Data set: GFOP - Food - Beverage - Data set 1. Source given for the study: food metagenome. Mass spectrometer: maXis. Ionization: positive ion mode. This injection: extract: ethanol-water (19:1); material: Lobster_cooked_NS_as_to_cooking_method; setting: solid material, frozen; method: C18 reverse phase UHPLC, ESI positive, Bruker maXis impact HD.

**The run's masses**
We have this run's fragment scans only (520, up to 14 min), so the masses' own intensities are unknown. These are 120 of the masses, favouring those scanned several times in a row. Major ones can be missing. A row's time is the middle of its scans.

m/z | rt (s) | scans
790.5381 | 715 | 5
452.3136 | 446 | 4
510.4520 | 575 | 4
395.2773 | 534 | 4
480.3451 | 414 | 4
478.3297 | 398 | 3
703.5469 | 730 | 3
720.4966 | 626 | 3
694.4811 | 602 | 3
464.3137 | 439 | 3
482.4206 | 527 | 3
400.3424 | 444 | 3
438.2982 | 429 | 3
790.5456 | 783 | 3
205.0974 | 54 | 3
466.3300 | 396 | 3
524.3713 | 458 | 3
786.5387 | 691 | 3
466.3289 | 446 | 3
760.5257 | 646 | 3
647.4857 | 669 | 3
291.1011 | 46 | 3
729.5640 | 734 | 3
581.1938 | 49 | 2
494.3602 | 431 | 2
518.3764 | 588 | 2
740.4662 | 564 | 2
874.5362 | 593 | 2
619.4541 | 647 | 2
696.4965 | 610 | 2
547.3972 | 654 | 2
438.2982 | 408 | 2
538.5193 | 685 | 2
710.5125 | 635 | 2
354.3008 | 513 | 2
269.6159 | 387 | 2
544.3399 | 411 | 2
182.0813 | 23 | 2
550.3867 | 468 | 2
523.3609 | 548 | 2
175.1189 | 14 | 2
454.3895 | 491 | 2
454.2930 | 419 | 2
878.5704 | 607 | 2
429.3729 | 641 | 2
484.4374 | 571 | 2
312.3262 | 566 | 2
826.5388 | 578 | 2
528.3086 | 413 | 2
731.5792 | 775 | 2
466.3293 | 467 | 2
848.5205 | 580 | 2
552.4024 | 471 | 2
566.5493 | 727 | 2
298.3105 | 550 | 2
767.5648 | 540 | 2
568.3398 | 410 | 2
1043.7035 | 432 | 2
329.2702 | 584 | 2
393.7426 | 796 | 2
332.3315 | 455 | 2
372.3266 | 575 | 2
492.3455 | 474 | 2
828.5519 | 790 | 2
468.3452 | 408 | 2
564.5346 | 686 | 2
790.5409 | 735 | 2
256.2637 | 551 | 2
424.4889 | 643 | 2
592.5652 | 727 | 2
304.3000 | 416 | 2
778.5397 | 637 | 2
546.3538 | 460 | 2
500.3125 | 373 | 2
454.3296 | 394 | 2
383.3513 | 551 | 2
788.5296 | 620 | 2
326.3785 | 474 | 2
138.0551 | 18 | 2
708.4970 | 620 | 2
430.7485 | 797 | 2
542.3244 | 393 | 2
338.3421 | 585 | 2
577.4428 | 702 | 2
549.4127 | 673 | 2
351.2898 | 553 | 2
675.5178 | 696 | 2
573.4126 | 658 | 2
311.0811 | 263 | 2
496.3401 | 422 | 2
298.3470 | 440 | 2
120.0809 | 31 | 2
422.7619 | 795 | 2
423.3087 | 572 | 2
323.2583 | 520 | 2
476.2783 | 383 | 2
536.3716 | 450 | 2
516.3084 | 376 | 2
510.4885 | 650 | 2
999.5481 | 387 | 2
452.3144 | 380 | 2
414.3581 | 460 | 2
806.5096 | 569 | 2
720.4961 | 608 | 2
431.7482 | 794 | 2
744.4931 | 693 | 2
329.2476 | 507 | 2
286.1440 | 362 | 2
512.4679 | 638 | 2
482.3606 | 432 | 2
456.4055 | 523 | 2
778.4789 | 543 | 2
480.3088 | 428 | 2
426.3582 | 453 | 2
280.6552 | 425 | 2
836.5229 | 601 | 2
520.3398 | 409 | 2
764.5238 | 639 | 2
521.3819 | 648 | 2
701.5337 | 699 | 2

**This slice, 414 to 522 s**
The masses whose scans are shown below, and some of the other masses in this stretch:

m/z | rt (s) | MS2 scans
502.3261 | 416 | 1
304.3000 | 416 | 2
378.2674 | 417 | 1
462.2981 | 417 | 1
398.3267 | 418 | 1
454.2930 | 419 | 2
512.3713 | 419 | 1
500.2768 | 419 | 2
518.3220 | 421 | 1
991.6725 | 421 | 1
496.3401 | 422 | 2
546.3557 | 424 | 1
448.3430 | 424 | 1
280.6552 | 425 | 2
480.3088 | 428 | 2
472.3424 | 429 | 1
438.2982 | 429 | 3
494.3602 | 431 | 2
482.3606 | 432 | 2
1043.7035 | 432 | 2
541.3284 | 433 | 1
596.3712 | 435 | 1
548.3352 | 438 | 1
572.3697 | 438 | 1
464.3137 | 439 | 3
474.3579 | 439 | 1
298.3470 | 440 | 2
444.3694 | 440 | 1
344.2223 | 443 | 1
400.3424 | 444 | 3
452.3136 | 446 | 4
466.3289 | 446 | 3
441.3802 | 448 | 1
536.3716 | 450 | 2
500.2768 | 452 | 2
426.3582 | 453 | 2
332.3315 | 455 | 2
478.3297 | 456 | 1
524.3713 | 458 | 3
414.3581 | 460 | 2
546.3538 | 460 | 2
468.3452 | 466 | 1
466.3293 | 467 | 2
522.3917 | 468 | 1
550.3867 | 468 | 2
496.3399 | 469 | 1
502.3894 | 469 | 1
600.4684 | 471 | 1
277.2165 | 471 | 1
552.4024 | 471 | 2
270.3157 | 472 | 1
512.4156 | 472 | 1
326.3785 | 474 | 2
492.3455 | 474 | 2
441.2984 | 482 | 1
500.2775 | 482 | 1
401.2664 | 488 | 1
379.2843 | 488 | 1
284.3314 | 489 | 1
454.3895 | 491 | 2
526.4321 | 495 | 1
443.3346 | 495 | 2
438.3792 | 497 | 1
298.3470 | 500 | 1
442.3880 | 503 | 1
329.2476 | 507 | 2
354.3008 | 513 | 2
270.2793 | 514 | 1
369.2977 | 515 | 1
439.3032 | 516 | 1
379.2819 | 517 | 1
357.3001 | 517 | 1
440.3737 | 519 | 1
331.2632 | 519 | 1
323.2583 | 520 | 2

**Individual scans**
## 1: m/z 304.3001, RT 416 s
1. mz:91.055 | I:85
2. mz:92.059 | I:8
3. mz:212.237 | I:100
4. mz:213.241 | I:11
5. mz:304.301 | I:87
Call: Ion formula C21H38N+; adduct and structure open. Estimated probability 1.00. Likely class: Benzene and substituted derivatives.
Assigned peaks: 91.055: C7H7+ | 212.237: C14H30N+ (C7H8 lost) | 304.301: precursor

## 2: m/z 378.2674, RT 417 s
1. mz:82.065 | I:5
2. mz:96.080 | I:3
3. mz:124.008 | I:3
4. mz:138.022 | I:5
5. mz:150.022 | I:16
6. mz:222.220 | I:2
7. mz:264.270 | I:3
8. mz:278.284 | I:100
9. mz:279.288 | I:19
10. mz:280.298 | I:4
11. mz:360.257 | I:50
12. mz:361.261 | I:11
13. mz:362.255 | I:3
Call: Best ion formula, uncertain: C19H40NO4S+. Estimated probability 0.55.
Assigned peaks: 82.065: C5H8N+ | 138.022: C3H8NO3S+ | 150.022: C4H8NO3S+ | 278.284: C19H36N+ | 360.257: C19H38NO3S+ (H2O lost)

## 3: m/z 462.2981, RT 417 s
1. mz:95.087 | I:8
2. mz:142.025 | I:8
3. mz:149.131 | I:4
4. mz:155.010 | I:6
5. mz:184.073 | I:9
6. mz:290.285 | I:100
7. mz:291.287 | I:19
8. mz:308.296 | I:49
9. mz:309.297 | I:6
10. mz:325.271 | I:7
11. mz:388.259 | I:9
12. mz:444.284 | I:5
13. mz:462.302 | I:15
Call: Probably LPE O-18:3, C23H44NO6P, as [M+H]+. This scan alone may not settle the call. Estimated probability 0.81.
Assigned peaks: 155.010: C3H8O5P+ | 290.285: C20H36N+ | 308.296: C20H38NO+ | 462.302: precursor

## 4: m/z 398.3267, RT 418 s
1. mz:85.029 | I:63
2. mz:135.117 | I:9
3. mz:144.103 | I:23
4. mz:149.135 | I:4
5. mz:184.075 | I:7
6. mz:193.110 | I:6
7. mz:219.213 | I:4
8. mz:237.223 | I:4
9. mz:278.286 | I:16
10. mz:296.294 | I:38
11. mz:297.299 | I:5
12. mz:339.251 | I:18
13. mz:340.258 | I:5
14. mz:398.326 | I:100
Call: Ion formula C23H44NO4+; adduct and structure open. Estimated probability 1.00. Likely class: Fatty Acyls.
Assigned peaks: 85.029: C4H5O2+ | 135.117: C10H15+ | 144.103: C7H14NO2+ | 237.223: C16H29O+ | 398.326: precursor

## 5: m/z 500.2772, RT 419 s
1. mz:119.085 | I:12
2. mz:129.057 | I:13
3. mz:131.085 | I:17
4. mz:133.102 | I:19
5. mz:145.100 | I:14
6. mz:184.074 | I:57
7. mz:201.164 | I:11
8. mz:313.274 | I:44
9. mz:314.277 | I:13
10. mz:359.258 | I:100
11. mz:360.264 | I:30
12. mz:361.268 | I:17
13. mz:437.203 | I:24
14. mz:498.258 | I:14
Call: Ion formula C25H43NO7P+; adduct and structure open. Estimated probability 0.95. Likely class: Glycerophospholipids.
Assigned peaks: 119.085: C9H11+ | 129.057: C9H7N+• | 131.085: C10H11+ | 133.102: C10H13+ | 201.164: C15H21+ | 313.274: C19H37O3+ | 359.258: C23H35O3+

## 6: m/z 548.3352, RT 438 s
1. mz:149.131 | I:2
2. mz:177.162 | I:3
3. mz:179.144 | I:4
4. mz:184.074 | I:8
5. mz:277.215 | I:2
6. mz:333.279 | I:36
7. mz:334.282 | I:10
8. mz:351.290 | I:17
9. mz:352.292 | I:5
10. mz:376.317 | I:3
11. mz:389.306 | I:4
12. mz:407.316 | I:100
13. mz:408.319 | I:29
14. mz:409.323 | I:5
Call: Ion formula C27H51NO8P+; adduct and structure open. Estimated probability 0.99. Likely class: Glycerophospholipids.
Assigned peaks: 333.279: C22H37O2+ | 351.290: C22H39O3+ | 407.316: C25H43O4+

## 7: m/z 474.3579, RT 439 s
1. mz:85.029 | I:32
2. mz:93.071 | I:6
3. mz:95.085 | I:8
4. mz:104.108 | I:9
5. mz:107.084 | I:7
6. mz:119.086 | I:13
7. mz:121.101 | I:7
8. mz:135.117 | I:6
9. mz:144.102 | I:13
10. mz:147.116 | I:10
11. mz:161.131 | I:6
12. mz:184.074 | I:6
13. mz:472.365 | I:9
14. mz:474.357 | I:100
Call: Ion formula C29H48NO4+; adduct and structure open. Estimated probability 0.96.
Assigned peaks: 85.029: C4H5O2+ | 93.071: C7H9+ | 95.085: C7H11+ | 104.108: C5H14NO+ | 119.086: C9H11+ | 121.101: C9H13+ | 135.117: C10H15+ | 144.102: C7H14NO2+ | 474.357: precursor

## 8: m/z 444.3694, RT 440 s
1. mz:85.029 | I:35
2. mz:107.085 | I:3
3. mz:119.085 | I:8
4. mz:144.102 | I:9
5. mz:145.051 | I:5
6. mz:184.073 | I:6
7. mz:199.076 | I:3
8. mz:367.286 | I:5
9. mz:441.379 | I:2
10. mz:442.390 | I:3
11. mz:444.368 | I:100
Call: Level 3: CAR 18:0;O | C25H49NO5 | [M+H]+. Only the carbons, unsaturation and extra oxygens of the chain are known.
Assigned peaks: 85.029: C4H5O2+ | 107.085: C8H11+ | 119.085: C9H11+ | 144.102: C7H14NO2+ | 145.051: C6H9O4+ | 444.368: precursor

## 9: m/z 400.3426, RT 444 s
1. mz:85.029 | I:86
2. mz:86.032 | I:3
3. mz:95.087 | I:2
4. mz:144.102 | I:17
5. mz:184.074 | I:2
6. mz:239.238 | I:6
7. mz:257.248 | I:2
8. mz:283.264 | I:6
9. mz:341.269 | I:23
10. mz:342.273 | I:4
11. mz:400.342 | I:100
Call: Ion formula C23H46NO4+; adduct and structure open. Estimated probability 1.00. Likely class: Fatty Acyls.
Assigned peaks: 85.029: C4H5O2+ | 144.102: C7H14NO2+ | 239.238: C16H31O+ | 283.264: C18H35O2+ | 341.269: C20H37O4+ (C3H9N lost) | 400.342: precursor

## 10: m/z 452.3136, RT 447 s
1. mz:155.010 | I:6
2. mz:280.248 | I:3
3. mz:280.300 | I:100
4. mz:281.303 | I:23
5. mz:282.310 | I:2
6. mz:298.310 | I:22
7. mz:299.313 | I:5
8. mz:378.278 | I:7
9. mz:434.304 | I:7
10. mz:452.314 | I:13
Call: A weak lead: LPE O-17:1, C22H46NO6P, [M+H]+. Estimated probability 0.63.
Assigned peaks: 280.300: C19H38N+ | 298.310: C19H40NO+ | 378.278: C19H41NO4P+ (C3H6O2 lost) | 434.304: C22H45NO5P+ (H2O lost) | 452.314: precursor

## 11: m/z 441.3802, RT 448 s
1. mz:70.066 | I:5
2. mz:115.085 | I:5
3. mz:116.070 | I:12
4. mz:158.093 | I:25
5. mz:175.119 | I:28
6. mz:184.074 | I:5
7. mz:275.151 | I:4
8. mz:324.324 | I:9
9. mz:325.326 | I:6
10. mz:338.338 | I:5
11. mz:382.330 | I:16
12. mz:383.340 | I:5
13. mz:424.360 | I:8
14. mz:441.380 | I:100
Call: CCCCCCCCCCCCCCCCCC(=O)NC(CCCN=C(N)N)C(=O)O or a close isomer (C24H48N4O3, [M+H]+). Estimated probability 0.91. Likely class: Carboxylic acids and derivatives.
Structure candidates for C24H48N4O3 [M+H]+, most likely first: CCCCCCCCCCCCCCCCCC(=O)NC(CCCN=C(N)N)C(=O)O, p=0.26 | none of these, p=0.74
Assigned peaks: 70.066: C4H8N+ | 116.070: C5H10NO2+ | 158.093: C6H12N3O2+ | 175.119: C6H15N4O2+ | 383.340: C21H43N4O2+ (C3H6O lost) | 441.380: precursor

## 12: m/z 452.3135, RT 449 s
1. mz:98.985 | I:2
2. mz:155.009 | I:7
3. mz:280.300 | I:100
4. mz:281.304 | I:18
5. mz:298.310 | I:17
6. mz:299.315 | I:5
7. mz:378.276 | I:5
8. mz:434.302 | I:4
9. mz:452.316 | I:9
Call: A weak lead: LPE O-17:1, C22H46NO6P, [M+H]+. Estimated probability 0.63.
Assigned peaks: 280.300: C19H38N+ | 298.310: C19H40NO+ | 452.316: precursor

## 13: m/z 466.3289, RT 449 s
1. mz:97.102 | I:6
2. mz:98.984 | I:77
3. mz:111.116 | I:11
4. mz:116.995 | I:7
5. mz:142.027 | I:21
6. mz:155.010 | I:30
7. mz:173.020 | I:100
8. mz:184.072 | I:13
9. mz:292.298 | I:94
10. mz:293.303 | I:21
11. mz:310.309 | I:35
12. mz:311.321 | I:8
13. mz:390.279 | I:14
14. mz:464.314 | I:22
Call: Probably LPE O-18:1, C23H48NO6P, as [M+H]+. This scan alone may not settle the call. Estimated probability 0.83.
Assigned peaks: 97.102: C7H13+ | 98.984: H4O4P+ | 111.116: C8H15+ | 142.027: C2H9NO4P+ | 155.010: C3H8O5P+ | 173.020: C3H10O6P+ | 390.279: C20H41NO4P+ (C3H8O2 lost)

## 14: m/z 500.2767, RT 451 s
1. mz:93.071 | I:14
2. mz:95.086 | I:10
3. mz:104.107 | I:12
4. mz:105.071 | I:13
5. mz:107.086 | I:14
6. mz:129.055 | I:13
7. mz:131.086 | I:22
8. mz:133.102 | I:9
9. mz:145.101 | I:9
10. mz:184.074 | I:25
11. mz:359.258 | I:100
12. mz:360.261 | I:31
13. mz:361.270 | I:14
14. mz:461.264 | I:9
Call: Ion formula C25H43NO7P+; adduct and structure open. Estimated probability 1.00. Likely class: Glycerophospholipids.
Assigned peaks: 93.071: C7H9+ | 95.086: C7H11+ | 104.107: C5H14NO+ | 105.071: C8H9+ | 107.086: C8H11+ | 129.055: C6H9O3+ | 131.086: C10H11+ | 133.102: C10H13+ | 145.101: C11H13+ | 359.258: C23H35O3+

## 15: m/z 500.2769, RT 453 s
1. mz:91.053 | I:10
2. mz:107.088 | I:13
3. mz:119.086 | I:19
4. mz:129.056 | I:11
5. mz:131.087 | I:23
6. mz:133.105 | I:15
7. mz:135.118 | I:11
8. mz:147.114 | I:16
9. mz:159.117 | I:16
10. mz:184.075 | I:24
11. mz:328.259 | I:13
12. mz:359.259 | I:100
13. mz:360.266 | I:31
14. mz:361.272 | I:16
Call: Best ion formula, uncertain: C25H43NO7P+. Estimated probability 0.78. Likely class: Glycerophospholipids. This scan alone may not settle the call.
Assigned peaks: 119.086: C9H11+ | 129.056: C6H9O3+ | 135.118: C10H15+ | 159.117: C12H15+ | 359.259: C23H35O3+

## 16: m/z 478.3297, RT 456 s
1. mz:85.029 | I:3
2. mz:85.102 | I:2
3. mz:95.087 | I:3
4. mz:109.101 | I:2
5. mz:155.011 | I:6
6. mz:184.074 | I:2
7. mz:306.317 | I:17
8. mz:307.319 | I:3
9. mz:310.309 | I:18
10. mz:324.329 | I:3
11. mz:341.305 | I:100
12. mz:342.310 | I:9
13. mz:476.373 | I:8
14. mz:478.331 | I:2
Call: Best ion formula, uncertain: C24H49NO6P+. Estimated probability 0.85. Likely class: Glycerophospholipids.
Structure candidates for C24H50NO7P [M+H-H2O]+, most likely first: CCCCCCCCCCCCCCCCCC(=O)OCC(O)COP(=O)(O)OCCNC, p=0.25 | none of these, p=0.75
Assigned peaks: 155.011: C3H8O5P+ | 306.317: C21H40N+ | 341.305: C21H41O3+ | 478.331: precursor

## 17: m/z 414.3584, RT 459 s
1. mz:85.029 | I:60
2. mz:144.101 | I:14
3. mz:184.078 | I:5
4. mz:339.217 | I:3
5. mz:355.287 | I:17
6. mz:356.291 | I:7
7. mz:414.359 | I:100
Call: Ion formula C24H48NO4+; adduct and structure open. Estimated probability 1.00. Likely class: Fatty Acyls.
Assigned peaks: 85.029: C4H5O2+ | 144.101: C7H14NO2+ | 414.359: precursor

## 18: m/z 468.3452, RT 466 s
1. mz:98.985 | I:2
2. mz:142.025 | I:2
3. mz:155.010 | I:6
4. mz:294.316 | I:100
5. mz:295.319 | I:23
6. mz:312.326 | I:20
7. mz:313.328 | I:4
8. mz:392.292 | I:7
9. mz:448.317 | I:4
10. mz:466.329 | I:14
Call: Ion formula C23H51NO6P+; adduct and structure open. Estimated probability 0.99. Likely class: Glycerophospholipids. Possibly formed in the source.
Assigned peaks: 155.010: C3H8O5P+ | 294.316: C20H40N+ | 312.326: C20H42NO+ | 392.292: C20H43NO4P+ (C3H8O2 lost)

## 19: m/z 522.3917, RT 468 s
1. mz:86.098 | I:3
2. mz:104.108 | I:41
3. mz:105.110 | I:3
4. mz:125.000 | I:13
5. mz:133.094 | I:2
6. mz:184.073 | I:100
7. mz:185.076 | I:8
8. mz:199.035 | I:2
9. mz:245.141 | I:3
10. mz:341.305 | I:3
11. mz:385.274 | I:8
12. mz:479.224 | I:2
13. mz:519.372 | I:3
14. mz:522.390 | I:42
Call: Probably LPC O-19:1, C27H56NO6P, as [M+H]+. Estimated probability 0.87.
Assigned peaks: 104.108: C5H14NO+ | 125.000: C2H6O4P+ | 522.390: precursor

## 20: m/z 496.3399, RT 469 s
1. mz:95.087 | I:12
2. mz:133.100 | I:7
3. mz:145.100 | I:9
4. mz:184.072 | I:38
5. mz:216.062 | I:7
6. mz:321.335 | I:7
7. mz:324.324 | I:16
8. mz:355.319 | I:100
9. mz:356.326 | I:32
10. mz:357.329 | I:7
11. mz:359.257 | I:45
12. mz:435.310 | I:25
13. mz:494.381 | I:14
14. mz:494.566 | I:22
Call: Best ion formula, uncertain: C24H51NO7P+.

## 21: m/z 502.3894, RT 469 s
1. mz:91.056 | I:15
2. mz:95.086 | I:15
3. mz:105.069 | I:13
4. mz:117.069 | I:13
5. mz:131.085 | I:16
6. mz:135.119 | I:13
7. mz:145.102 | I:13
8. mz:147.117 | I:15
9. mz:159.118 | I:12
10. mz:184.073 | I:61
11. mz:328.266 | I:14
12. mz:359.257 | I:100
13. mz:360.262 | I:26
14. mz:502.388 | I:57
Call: Low-mass fragments fit 147.117 C11H15+, 131.085 C10H11+, 95.086 C7H11+.

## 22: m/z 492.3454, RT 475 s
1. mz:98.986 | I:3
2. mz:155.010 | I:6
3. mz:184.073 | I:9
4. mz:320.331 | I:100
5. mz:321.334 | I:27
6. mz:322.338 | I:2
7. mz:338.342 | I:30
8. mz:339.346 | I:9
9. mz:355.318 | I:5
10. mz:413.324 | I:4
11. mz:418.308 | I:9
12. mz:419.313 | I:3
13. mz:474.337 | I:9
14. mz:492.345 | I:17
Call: Probably LPE O-20:2, C25H50NO6P, as [M+H]+. Estimated probability 0.88.
Assigned peaks: 155.010: C3H8O5P+ | 320.331: C22H42N+ | 338.342: C22H44NO+ | 418.308: C22H45NO4P+ (C3H6O2 lost) | 492.345: precursor

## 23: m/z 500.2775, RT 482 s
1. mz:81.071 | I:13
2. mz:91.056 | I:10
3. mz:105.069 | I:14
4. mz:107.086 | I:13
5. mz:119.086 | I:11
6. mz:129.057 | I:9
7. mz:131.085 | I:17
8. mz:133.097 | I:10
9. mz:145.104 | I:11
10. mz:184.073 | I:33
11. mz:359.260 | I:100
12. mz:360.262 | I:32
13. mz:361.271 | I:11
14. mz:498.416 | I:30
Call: Best ion formula, uncertain: C25H43NO7P+. The call may need more than this one scan. Estimated probability 0.53.
Assigned peaks: 81.071: C6H9+ | 107.086: C8H11+ | 119.086: C9H11+ | 359.260: C23H35O3+

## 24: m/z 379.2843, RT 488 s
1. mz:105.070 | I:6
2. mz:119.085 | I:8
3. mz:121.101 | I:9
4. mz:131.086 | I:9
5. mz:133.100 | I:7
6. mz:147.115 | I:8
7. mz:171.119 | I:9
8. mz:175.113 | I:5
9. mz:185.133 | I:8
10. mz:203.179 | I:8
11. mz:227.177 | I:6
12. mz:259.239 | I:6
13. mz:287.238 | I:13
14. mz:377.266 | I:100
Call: Low-mass fragments fit 131.086 C10H11+, 121.101 C9H13+, 105.070 C8H9+.

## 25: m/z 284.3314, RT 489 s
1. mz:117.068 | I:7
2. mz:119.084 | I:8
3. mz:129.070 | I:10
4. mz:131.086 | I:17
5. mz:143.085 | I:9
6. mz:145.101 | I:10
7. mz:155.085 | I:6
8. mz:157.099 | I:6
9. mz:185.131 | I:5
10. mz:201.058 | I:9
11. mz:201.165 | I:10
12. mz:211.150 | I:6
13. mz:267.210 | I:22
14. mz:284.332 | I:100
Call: Best ion formula, uncertain: C19H42N+.

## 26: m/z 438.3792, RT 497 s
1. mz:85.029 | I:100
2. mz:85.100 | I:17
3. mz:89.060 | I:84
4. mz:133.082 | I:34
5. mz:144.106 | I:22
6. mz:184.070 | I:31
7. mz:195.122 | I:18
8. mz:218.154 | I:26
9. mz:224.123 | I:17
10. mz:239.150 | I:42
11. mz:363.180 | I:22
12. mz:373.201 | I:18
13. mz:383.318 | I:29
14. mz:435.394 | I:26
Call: Low-mass fragments fit 89.060 C4H9O2+, 85.029 C4H5O2+.

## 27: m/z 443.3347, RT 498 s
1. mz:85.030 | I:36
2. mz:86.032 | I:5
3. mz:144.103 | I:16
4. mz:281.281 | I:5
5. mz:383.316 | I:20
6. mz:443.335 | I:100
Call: Best ion formula, uncertain: C23H48NaO6+. Another ion of the same compound would help confirm this.

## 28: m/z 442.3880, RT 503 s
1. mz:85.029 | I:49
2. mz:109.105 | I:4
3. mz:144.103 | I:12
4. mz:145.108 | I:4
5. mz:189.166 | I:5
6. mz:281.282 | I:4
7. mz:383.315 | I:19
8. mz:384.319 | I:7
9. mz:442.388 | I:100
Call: Level 3: CAR 19:0 | C26H51NO4 | [M+H]+. Branching and the place of the chain on the backbone are not determined.
Assigned peaks: 85.029: C4H5O2+ | 144.103: C7H14NO2+ | 383.315: C23H43O4+ (C3H9N lost) | 442.388: precursor

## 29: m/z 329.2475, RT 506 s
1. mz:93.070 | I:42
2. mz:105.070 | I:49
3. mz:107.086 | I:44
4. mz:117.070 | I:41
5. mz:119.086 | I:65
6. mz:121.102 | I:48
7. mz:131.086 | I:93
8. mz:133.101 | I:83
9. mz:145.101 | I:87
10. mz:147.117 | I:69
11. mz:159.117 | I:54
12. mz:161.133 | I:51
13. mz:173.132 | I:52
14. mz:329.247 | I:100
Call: FA 22:6, C22H32O2, [M+H]+ (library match). The chain is known only by its carbons and double bonds. (fatty acid).
Assigned peaks: 93.070: C7H9+ | 105.070: C8H9+ | 107.086: C8H11+ | 117.070: C9H9+ | 119.086: C9H11+ | 121.102: C9H13+ | 131.086: C10H11+ | 133.101: C10H13+ | 145.101: C11H13+ | 147.117: C11H15+ | 159.117: C12H15+ | 161.133: C12H17+ | 173.132: C13H17+ | 329.247: precursor

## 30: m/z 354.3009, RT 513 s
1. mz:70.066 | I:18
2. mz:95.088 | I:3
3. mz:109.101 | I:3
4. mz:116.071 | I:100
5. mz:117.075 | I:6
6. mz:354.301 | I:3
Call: Likely N-Palmitoyl proline, CCCCCCCCCCCCCCCC(=O)N1CCCC1C(=O)O or a close isomer (C21H39NO3, [M+H]+). Estimated probability 0.78. Likely class: Carboxylic acids and derivatives.
Assigned peaks: 116.071: C5H10NO2+ | 354.301: precursor

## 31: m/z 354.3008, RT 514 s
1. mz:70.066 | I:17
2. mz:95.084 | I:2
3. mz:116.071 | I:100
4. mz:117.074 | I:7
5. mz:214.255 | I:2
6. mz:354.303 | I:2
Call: Likely N-Palmitoyl proline, CCCCCCCCCCCCCCCC(=O)N1CCCC1C(=O)O or a close isomer (C21H39NO3, [M+H]+). Estimated probability 0.77. Likely class: Carboxylic acids and derivatives.
Assigned peaks: 116.071: C5H10NO2+ | 354.303: precursor

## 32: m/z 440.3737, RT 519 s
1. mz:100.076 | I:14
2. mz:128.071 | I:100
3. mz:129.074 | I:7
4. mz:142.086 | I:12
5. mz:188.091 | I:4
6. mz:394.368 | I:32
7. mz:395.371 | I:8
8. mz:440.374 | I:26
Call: Level 4: C26H50NO4+.
Assigned peaks: 100.076: C5H10NO+ | 128.071: C6H10NO2+ | 142.086: C7H12NO2+ | 394.368: C25H48NO2+ (CH2O2 lost) | 440.374: precursor

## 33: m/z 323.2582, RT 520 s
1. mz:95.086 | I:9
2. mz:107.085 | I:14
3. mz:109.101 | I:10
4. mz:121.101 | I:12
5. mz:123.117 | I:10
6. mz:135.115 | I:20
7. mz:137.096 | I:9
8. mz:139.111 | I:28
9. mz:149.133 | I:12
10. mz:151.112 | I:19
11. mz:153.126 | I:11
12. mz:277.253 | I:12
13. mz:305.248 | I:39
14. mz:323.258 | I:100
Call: Ion C20H35O3+, likely [M+H]+ of C20H34O3; structure open. Estimated probability 0.98.
Structure candidates for C20H34O3 [M+H]+, most likely first: CCCc1oc(CCCCCCCCCCC(=O)O)c(C)c1C, p=0.47 | CC1=C(CCC(C)CCCC(C)CC(=O)O)C(C)(C)CCC1=O, p=0.04 | none of these, p=0.49
Assigned peaks: 95.086: C7H11+ | 107.085: C8H11+ | 109.101: C8H13+ | 121.101: C9H13+ | 123.117: C9H15+ | 137.096: C9H13O+ | 139.111: C9H15O+ | 149.133: C11H17+ | 151.112: C10H15O+ | 277.253: C19H33O+ (CH2O2 lost) | 305.248: C20H33O2+ (H2O lost) | 323.258: precursor

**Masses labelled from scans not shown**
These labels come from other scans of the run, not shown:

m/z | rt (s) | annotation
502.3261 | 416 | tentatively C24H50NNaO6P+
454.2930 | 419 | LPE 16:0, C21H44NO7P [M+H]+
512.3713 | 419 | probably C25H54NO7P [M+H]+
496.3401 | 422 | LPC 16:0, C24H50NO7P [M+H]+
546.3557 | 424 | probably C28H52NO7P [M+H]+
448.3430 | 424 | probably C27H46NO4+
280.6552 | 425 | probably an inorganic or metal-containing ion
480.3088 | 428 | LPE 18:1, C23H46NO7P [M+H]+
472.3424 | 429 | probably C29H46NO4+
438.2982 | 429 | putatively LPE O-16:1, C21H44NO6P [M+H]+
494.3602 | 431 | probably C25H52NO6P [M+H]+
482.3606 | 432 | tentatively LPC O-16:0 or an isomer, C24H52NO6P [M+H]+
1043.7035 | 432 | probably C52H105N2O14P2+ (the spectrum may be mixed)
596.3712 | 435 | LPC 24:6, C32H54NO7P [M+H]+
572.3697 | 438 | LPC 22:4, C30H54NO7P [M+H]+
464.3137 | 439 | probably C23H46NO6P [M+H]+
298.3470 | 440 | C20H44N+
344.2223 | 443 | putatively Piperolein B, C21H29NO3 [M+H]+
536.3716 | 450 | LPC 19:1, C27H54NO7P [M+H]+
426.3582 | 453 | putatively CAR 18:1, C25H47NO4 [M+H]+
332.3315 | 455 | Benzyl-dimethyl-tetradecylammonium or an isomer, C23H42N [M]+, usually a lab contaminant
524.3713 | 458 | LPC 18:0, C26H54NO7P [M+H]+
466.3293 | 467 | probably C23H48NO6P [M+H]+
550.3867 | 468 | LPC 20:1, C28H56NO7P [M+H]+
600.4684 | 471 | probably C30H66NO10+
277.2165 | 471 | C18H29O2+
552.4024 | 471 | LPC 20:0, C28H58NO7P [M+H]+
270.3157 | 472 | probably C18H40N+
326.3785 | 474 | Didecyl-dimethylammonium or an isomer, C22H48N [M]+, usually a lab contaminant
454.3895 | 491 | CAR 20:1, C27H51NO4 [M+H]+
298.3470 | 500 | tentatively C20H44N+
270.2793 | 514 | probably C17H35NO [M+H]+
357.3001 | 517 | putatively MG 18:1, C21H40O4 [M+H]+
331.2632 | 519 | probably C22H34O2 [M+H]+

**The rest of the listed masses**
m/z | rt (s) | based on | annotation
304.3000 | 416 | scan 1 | C21H38N+
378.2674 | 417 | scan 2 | tentatively C19H40NO4S+
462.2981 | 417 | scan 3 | likely LPE O-18:3, C23H44NO6P [M+H]+
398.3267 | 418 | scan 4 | C23H44NO4+
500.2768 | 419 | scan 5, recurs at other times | C25H43NO7P+ (perhaps background, or a peak's tail)
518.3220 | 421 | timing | probably [M+Na]+ of the molecule that gives 496.3401 (LPC 16:0)
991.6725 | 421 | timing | probably [2M+H]+ of the molecule that gives 496.3401 (LPC 16:0)
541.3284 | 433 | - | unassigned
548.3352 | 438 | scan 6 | C27H51NO8P+
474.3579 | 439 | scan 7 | C29H48NO4+
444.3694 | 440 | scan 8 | CAR 18:0;O, C25H49NO5 [M+H]+
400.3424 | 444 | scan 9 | C23H46NO4+
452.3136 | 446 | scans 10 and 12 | tentatively LPE O-17:1, C22H46NO6P [M+H]+
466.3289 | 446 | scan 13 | likely LPE O-18:1, C23H48NO6P [M+H]+
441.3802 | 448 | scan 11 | CCCCCCCCCCCCCCCCCC(=O)NC(CCCN=C(N)N)C(=O)O or an isomer, C24H48N4O3 [M+H]+
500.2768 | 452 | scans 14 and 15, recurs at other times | C25H43NO7P+ (perhaps background, or a peak's tail)
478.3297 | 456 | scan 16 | tentatively C24H49NO6P+
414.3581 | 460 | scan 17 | C24H48NO4+
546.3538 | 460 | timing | probably [M+Na]+ of the molecule that gives 524.3713 (LPC 18:0)
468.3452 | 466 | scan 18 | C23H51NO6P+
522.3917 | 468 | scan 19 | likely LPC O-19:1, C27H56NO6P [M+H]+
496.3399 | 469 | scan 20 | tentatively C24H51NO7P+
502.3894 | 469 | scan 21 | unassigned
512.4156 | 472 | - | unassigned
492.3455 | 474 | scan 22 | likely LPE O-20:2, C25H50NO6P [M+H]+
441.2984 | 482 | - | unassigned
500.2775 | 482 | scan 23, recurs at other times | tentatively C25H43NO7P+ (perhaps background, or a peak's tail)
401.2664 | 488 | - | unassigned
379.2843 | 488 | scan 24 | unassigned
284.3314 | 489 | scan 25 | tentatively C19H42N+
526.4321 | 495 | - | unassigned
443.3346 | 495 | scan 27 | tentatively C23H48NaO6+
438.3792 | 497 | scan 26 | unassigned
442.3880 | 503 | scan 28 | CAR 19:0, C26H51NO4 [M+H]+
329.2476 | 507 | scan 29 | putatively FA 22:6, C22H32O2 [M+H]+
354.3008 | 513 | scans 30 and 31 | likely N-Palmitoyl proline or an isomer, C21H39NO3 [M+H]+
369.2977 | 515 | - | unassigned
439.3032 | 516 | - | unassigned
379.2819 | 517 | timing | probably [M+Na]+ of the molecule that gives 357.3001 (putatively MG 18:1)
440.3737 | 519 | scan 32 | C26H50NO4+
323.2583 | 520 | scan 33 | probably C20H34O3 [M+H]+

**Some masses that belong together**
- At 422 s, 3 masses probably come from one molecule, LPC 16:0 (C24H50NO7P): 496.3401 [M+H]+, 518.3220 [M+Na]+ and 991.6725 [2M+H]+.
- At 458 s, 2 masses probably come from one molecule, LPC 18:0 (C26H54NO7P): 524.3713 [M+H]+ and 546.3538 [M+Na]+.
- At 517 s, 2 masses probably come from one molecule, putatively MG 18:1 (C21H40O4): 357.3001 [M+H]+ and 379.2819 [M+Na]+.